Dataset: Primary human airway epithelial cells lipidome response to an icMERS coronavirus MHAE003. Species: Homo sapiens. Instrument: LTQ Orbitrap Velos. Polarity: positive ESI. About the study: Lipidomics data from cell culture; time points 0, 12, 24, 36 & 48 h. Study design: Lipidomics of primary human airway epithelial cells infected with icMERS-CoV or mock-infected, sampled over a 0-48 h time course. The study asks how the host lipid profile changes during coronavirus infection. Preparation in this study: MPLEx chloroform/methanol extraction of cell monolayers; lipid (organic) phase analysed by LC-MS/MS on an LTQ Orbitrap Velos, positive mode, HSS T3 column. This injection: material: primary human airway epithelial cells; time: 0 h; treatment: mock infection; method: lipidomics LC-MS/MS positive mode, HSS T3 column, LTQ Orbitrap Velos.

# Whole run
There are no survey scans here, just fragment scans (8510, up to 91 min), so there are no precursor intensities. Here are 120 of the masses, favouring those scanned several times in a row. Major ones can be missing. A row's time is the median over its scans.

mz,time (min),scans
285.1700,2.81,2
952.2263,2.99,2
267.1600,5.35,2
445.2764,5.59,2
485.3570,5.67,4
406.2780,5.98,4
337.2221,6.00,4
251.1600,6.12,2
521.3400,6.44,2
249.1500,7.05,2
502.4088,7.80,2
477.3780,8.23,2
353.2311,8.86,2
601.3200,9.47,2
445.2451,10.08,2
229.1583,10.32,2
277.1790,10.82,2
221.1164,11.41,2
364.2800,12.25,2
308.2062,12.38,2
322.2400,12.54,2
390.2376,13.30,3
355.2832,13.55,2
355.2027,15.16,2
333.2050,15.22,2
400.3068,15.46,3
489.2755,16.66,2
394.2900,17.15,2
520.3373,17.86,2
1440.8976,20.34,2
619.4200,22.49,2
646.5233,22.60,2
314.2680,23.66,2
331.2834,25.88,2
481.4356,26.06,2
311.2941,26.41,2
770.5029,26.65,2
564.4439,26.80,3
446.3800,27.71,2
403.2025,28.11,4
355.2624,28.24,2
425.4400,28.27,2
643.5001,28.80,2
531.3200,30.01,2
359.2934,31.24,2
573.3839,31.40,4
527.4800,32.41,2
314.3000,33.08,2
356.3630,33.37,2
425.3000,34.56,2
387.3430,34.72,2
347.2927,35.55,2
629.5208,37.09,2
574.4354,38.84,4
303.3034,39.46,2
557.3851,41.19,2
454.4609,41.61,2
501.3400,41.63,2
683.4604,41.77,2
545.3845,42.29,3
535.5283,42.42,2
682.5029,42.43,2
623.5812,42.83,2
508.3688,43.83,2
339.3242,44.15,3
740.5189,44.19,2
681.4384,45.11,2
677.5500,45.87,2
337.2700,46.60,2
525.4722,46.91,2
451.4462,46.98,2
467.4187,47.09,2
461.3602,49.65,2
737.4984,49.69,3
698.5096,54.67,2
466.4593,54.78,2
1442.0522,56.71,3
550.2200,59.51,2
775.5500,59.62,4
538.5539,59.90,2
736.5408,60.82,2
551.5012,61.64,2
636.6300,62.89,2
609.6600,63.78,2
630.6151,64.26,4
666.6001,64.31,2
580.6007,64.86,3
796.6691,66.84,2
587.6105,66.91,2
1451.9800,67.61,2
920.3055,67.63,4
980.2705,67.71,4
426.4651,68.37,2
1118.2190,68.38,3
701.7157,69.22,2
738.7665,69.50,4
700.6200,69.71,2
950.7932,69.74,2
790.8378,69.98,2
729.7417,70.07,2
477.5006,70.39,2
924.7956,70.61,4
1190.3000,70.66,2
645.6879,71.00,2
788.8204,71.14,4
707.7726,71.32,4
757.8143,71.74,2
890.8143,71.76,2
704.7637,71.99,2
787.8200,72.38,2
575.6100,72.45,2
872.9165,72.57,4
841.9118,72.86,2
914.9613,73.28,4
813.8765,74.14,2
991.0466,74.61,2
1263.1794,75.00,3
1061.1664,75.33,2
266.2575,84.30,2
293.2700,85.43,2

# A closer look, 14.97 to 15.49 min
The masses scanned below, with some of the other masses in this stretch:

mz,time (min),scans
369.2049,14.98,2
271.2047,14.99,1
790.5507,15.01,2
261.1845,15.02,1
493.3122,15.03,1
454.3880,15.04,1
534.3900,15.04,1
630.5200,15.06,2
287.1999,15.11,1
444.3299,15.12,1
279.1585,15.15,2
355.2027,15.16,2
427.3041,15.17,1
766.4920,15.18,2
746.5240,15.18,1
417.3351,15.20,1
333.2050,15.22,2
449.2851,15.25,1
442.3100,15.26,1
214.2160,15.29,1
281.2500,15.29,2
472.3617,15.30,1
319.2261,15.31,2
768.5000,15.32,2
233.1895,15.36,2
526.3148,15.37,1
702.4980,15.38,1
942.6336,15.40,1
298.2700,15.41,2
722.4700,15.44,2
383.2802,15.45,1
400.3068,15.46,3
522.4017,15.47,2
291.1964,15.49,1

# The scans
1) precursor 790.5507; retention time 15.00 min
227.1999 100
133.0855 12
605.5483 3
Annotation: [M+NH4]+ of C38H76O15; a weak lead is CCCCCCCCCCCC(=O)OCCOCCOCCOCCOCCOCCOCCOCCOCCOCCOCCOCCOCCO or something close to it. A better scan would help confirm this.
Peak formulas, by exact mass:
133.0855 C6H13O3+
227.1999 C14H27O2+

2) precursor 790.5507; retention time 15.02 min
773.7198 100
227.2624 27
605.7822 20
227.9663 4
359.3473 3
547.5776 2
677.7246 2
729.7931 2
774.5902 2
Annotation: The ion is C38H80NO15+. A better scan would help confirm this. Some main peaks are unassigned, so the spectrum may be mixed.

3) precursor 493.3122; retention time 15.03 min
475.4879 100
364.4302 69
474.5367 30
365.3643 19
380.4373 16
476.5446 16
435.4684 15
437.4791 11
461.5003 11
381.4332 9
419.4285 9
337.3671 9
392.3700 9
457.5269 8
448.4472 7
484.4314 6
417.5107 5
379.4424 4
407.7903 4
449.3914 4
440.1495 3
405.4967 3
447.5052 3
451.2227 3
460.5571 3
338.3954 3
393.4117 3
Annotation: The ion is C26H46NaO7+. This ion alone may not settle the call.

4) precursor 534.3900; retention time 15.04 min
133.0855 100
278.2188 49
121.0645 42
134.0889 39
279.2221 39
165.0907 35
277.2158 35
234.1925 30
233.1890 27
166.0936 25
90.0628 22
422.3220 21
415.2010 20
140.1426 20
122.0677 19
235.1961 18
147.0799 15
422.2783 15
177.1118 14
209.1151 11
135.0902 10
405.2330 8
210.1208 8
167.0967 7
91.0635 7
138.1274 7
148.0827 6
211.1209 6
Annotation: By mass alone: 140.1426 C9H18N+, 138.1274 C9H16N+.

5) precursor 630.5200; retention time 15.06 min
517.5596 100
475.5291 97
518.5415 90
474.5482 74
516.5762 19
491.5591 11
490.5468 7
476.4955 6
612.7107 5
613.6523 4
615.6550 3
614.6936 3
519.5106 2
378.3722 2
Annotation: Reads as inorganic or metal-containing ion. A better scan would help confirm this.

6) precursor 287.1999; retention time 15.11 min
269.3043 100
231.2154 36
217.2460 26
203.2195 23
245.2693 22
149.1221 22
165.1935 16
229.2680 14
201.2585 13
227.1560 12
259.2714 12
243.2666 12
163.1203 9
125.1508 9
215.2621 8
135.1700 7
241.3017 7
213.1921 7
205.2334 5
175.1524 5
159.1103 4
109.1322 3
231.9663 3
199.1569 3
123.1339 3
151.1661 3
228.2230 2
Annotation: The ion is C19H27O2+. A better scan would help confirm this. Some main peaks are unassigned, so the spectrum may be mixed.

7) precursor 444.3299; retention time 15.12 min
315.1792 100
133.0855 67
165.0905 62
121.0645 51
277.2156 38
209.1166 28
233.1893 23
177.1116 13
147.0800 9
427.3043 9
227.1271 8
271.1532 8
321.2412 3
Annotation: [M+NH4]+ of C24H42O6, probably CC(C)(C)CC(C)(C)c1ccc(OCCOCCOCCOCCOCCO)cc1.
Possible structures for C24H42O6 [M+NH4]+ (probability):
CC(C)(C)CC(C)(C)c1ccc(OCCOCCOCCOCCOCCO)cc1 71%
CCCCCC(C)(C)c1ccc(OCCOCCOCCOCCOCCO)cc1 4%
other 25%
Peak formulas, by exact mass:
121.0645 C8H9O+
147.0800 C10H11O+
165.0905 C10H13O2+
209.1166 C12H17O3+
227.1271 C12H19O4+
233.1893 C16H25O+
271.1532 C14H23O5+
315.1792 C16H27O6+
427.3043 C24H43O6+ loss of NH3

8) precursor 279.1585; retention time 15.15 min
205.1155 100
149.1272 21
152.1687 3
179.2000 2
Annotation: Ion formula probably C16H23O4+. A better scan would help confirm this. Some main peaks are unassigned, so the spectrum may be mixed.

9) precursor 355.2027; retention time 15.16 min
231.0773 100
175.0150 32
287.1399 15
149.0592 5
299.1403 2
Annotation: Ion formula probably C19H32O4P+.
Peak formulas, by exact mass:
175.0150 C6H8O4P+
231.0773 C10H16O4P+
287.1399 C14H24O4P+ loss of C5H8

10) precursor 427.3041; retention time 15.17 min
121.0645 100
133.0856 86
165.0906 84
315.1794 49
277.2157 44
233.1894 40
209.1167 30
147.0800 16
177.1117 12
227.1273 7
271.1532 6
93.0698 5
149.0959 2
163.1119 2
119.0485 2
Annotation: Elutes with scan 7, and the two masses fit one molecule, C24H42O6, as [M+NH4]+ there and [M+H]+ here. [M+H]+ of C24H42O6; best candidate, uncertain: CC(C)(C)CC(C)(C)c1ccc(OCCOCCOCCOCCOCCO)cc1.
Possible structures for C24H42O6 [M+H]+ (probability):
CC(C)(C)CC(C)(C)c1ccc(OCCOCCOCCOCCOCCO)cc1 69%
CCCCCC(C)(C)c1ccc(OCCOCCOCCOCCOCCO)cc1 4%
other 27%
Peak formulas, by exact mass:
93.0698 C7H9+
121.0645 C8H9O+
147.0800 C10H11O+
165.0906 C10H13O2+
209.1167 C12H17O3+
227.1273 C12H19O4+
233.1894 C16H25O+
271.1532 C14H23O5+
277.2157 C18H29O2+
315.1794 C16H27O6+

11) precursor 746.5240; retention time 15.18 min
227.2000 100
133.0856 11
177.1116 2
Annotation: [M+NH4]+ of C36H72O14; a weak lead is CCCCCCCCCCCC(=O)OCCOCCOCCOCCOCCOCCOCCOCCOCCOCCOCCOCCO or something close to it. Likely class: Fatty Acyls.
Peak formulas, by exact mass:
133.0856 C6H13O3+
227.2000 C14H27O2+

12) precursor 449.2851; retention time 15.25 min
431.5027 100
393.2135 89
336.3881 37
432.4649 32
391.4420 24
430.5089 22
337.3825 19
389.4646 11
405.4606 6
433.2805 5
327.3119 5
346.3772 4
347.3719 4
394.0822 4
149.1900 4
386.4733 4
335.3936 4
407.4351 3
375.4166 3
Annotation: The ion is C24H42NaO6+. This ion alone may not settle the call.

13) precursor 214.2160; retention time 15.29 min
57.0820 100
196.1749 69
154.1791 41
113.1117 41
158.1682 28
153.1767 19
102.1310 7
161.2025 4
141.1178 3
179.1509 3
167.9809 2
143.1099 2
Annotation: Ion formula probably C13H28NO+. A better scan would help confirm this. Some main peaks are unassigned, so the spectrum may be mixed.

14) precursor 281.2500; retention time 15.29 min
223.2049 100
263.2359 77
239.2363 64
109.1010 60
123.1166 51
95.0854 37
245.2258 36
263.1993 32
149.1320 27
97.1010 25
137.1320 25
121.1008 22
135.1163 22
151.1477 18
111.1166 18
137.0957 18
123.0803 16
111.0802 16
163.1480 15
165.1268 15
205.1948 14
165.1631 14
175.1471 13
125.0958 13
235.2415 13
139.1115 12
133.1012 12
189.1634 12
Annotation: No annotation.

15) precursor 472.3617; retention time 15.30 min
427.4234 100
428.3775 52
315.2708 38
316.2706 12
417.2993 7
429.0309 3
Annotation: Ion formula probably C26H50NO6+. A better scan would help confirm this. Some main peaks are unassigned, so the spectrum may be mixed.

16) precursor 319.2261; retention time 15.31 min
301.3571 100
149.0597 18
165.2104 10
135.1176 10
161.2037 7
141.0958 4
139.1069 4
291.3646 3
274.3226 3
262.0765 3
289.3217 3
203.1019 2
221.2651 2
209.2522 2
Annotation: The ion is C20H31O3+. A better scan would help confirm this. Some main peaks are unassigned, so the spectrum may be mixed.

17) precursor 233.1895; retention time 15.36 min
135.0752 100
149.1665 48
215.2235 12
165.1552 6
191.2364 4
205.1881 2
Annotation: The ion is C16H25O+. A better scan would help confirm this. Some main peaks are unassigned, so the spectrum may be mixed.

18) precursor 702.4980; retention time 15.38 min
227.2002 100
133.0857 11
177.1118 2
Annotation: [M+NH4]+ of C34H68O13; probably CCCCCCCCCCCC(=O)OCCOCCOCCOCCOCCOCCOCCOCCOCCOCCOCCO or a near isomer. Likely class: Fatty Acyls.
Peak formulas, by exact mass:
133.0857 C6H13O3+
227.2002 C14H27O2+

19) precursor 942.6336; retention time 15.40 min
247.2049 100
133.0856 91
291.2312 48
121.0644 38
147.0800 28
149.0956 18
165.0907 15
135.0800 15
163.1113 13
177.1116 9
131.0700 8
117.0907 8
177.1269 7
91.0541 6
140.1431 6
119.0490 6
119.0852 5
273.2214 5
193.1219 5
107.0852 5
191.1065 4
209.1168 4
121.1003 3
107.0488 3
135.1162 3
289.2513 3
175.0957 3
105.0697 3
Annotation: [M+NH4]+ of C47H88O17; a weak lead is CCCCCCCCCc1ccc(OCCOCCOCCOCCOCCOCCOCCOCCOCCOCCOCCOCCOCCOCCOCCOCCO)cc1 or something close to it.
Possible structures for C47H88O17 [M+NH4]+ (probability):
CCCCCCCCCc1ccc(OCCOCCOCCOCCOCCOCCOCCOCCOCCOCCOCCOCCOCCOCCOCCOCCO)cc1 19%
CCCCCC(C)(CC)c1ccc(OCCOCCOCCOCCOCCOCCOCCOCCOCCOCCOCCOCCOCCOCCOCCOCCO)cc1 5%
CCCCCCC(C)(C)c1ccc(OCCOCCOCCOCCOCCOCCOCCOCCOCCOCCOCCOCCOCCOCCOCCOCCO)cc1 4%
CCCC(C)(CC(C)C)c1ccc(OCCOCCOCCOCCOCCOCCOCCOCCOCCOCCOCCOCCOCCOCCOCCOCCO)cc1 3%
other 69%
Peak formulas, by exact mass:
91.0541 C7H7+
107.0852 C8H11+
117.0907 C6H13O2+
119.0490 C8H7O+
119.0852 C9H11+
121.0644 C8H9O+
131.0700 C6H11O3+
133.0856 C6H13O3+
135.0800 C9H11O+
147.0800 C10H11O+
149.0956 C10H13O+
163.1113 C11H15O+
165.0907 C10H13O2+
177.1116 C8H17O4+
177.1269 C12H17O+
191.1065 C12H15O2+
193.1219 C12H17O2+
247.2049 C17H27O+
273.2214 C19H29O+
291.2312 C19H31O2+

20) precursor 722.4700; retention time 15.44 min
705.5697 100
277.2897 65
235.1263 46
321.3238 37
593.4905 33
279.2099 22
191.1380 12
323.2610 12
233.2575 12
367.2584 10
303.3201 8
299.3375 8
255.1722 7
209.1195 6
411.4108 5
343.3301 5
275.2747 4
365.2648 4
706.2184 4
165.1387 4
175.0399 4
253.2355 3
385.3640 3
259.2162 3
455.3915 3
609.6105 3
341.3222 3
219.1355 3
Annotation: The ion is C36H68NO13+. A better scan would help confirm this. Some main peaks are unassigned, so the spectrum may be mixed.

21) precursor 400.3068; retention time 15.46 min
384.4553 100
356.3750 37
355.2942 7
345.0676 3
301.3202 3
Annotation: Ion formula probably C22H42NO5+. A better scan would help confirm this. Some main peaks are unassigned, so the spectrum may be mixed.

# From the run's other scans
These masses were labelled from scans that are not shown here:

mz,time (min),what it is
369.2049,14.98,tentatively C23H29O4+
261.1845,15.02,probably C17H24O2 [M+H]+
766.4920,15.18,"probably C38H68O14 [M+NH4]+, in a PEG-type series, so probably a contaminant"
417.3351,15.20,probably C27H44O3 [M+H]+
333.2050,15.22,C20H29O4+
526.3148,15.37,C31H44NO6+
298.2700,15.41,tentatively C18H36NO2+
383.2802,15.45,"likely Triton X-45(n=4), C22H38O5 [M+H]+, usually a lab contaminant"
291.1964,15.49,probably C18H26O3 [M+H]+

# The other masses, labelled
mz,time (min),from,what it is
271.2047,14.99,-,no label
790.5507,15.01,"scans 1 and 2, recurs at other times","tentatively CCCCCCCCCCCC(=O)OCCOCCOCCOCCOCCOCCOCCOCCOCCOCCOCCOCCOCCO or an isomer, C38H76O15 [M+NH4]+, usually a lab contaminant (perhaps background, or a peak's tail)"
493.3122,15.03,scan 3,probably C26H46NaO7+
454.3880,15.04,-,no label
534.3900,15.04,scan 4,no label
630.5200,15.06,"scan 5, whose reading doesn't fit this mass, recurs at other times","no label (perhaps background, or a peak's tail)"
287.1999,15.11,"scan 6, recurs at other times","probably C19H27O2+ (the spectrum may be mixed) (perhaps background, or a peak's tail)"
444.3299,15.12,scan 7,"likely CC(C)(C)CC(C)(C)c1ccc(OCCOCCOCCOCCOCCO)cc1, C24H42O6 [M+NH4]+, usually a lab contaminant"
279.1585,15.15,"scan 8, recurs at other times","tentatively C16H23O4+ (the spectrum may be mixed) (perhaps background, or a peak's tail)"
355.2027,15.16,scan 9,tentatively C19H32O4P+
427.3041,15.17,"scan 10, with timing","probably [M+H]+ of the molecule that gives 444.3299 (likely CC(C)(C)CC(C)(C)c1ccc(OCCOCCOCCOCCOCCO)cc1), usually a lab contaminant"
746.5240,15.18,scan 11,"tentatively CCCCCCCCCCCC(=O)OCCOCCOCCOCCOCCOCCOCCOCCOCCOCCOCCOCCO or an isomer, C36H72O14 [M+NH4]+, usually a lab contaminant"
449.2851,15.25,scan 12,probably C24H42NaO6+
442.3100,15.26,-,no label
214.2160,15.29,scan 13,tentatively C13H28NO+ (the spectrum may be mixed)
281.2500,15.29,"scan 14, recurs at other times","no label (perhaps background, or a peak's tail)"
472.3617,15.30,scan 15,tentatively C26H50NO6+ (the spectrum may be mixed)
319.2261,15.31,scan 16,probably C20H31O3+ (the spectrum may be mixed)
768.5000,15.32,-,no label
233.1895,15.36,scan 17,probably C16H25O+ (the spectrum may be mixed)
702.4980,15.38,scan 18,"likely CCCCCCCCCCCC(=O)OCCOCCOCCOCCOCCOCCOCCOCCOCCOCCOCCO or an isomer, C34H68O13 [M+NH4]+, usually a lab contaminant"
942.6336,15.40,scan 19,"tentatively CCCCCCCCCc1ccc(OCCOCCOCCOCCOCCOCCOCCOCCOCCOCCOCCOCCOCCOCCOCCOCCO)cc1 or an isomer, C47H88O17 [M+NH4]+, usually a lab contaminant"
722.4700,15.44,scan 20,"probably C36H68NO13+ (the spectrum may be mixed), in a PEG-type series, so probably a contaminant"
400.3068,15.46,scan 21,tentatively C22H42NO5+ (the spectrum may be mixed)
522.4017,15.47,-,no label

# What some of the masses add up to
- At 15.12 min, 2 masses probably come from one molecule, likely CC(C)(C)CC(C)(C)c1ccc(OCCOCCOCCOCCOCCO)cc1 (C24H42O6), usually a lab contaminant: 444.3299 [M+NH4]+ and 427.3041 [M+H]+.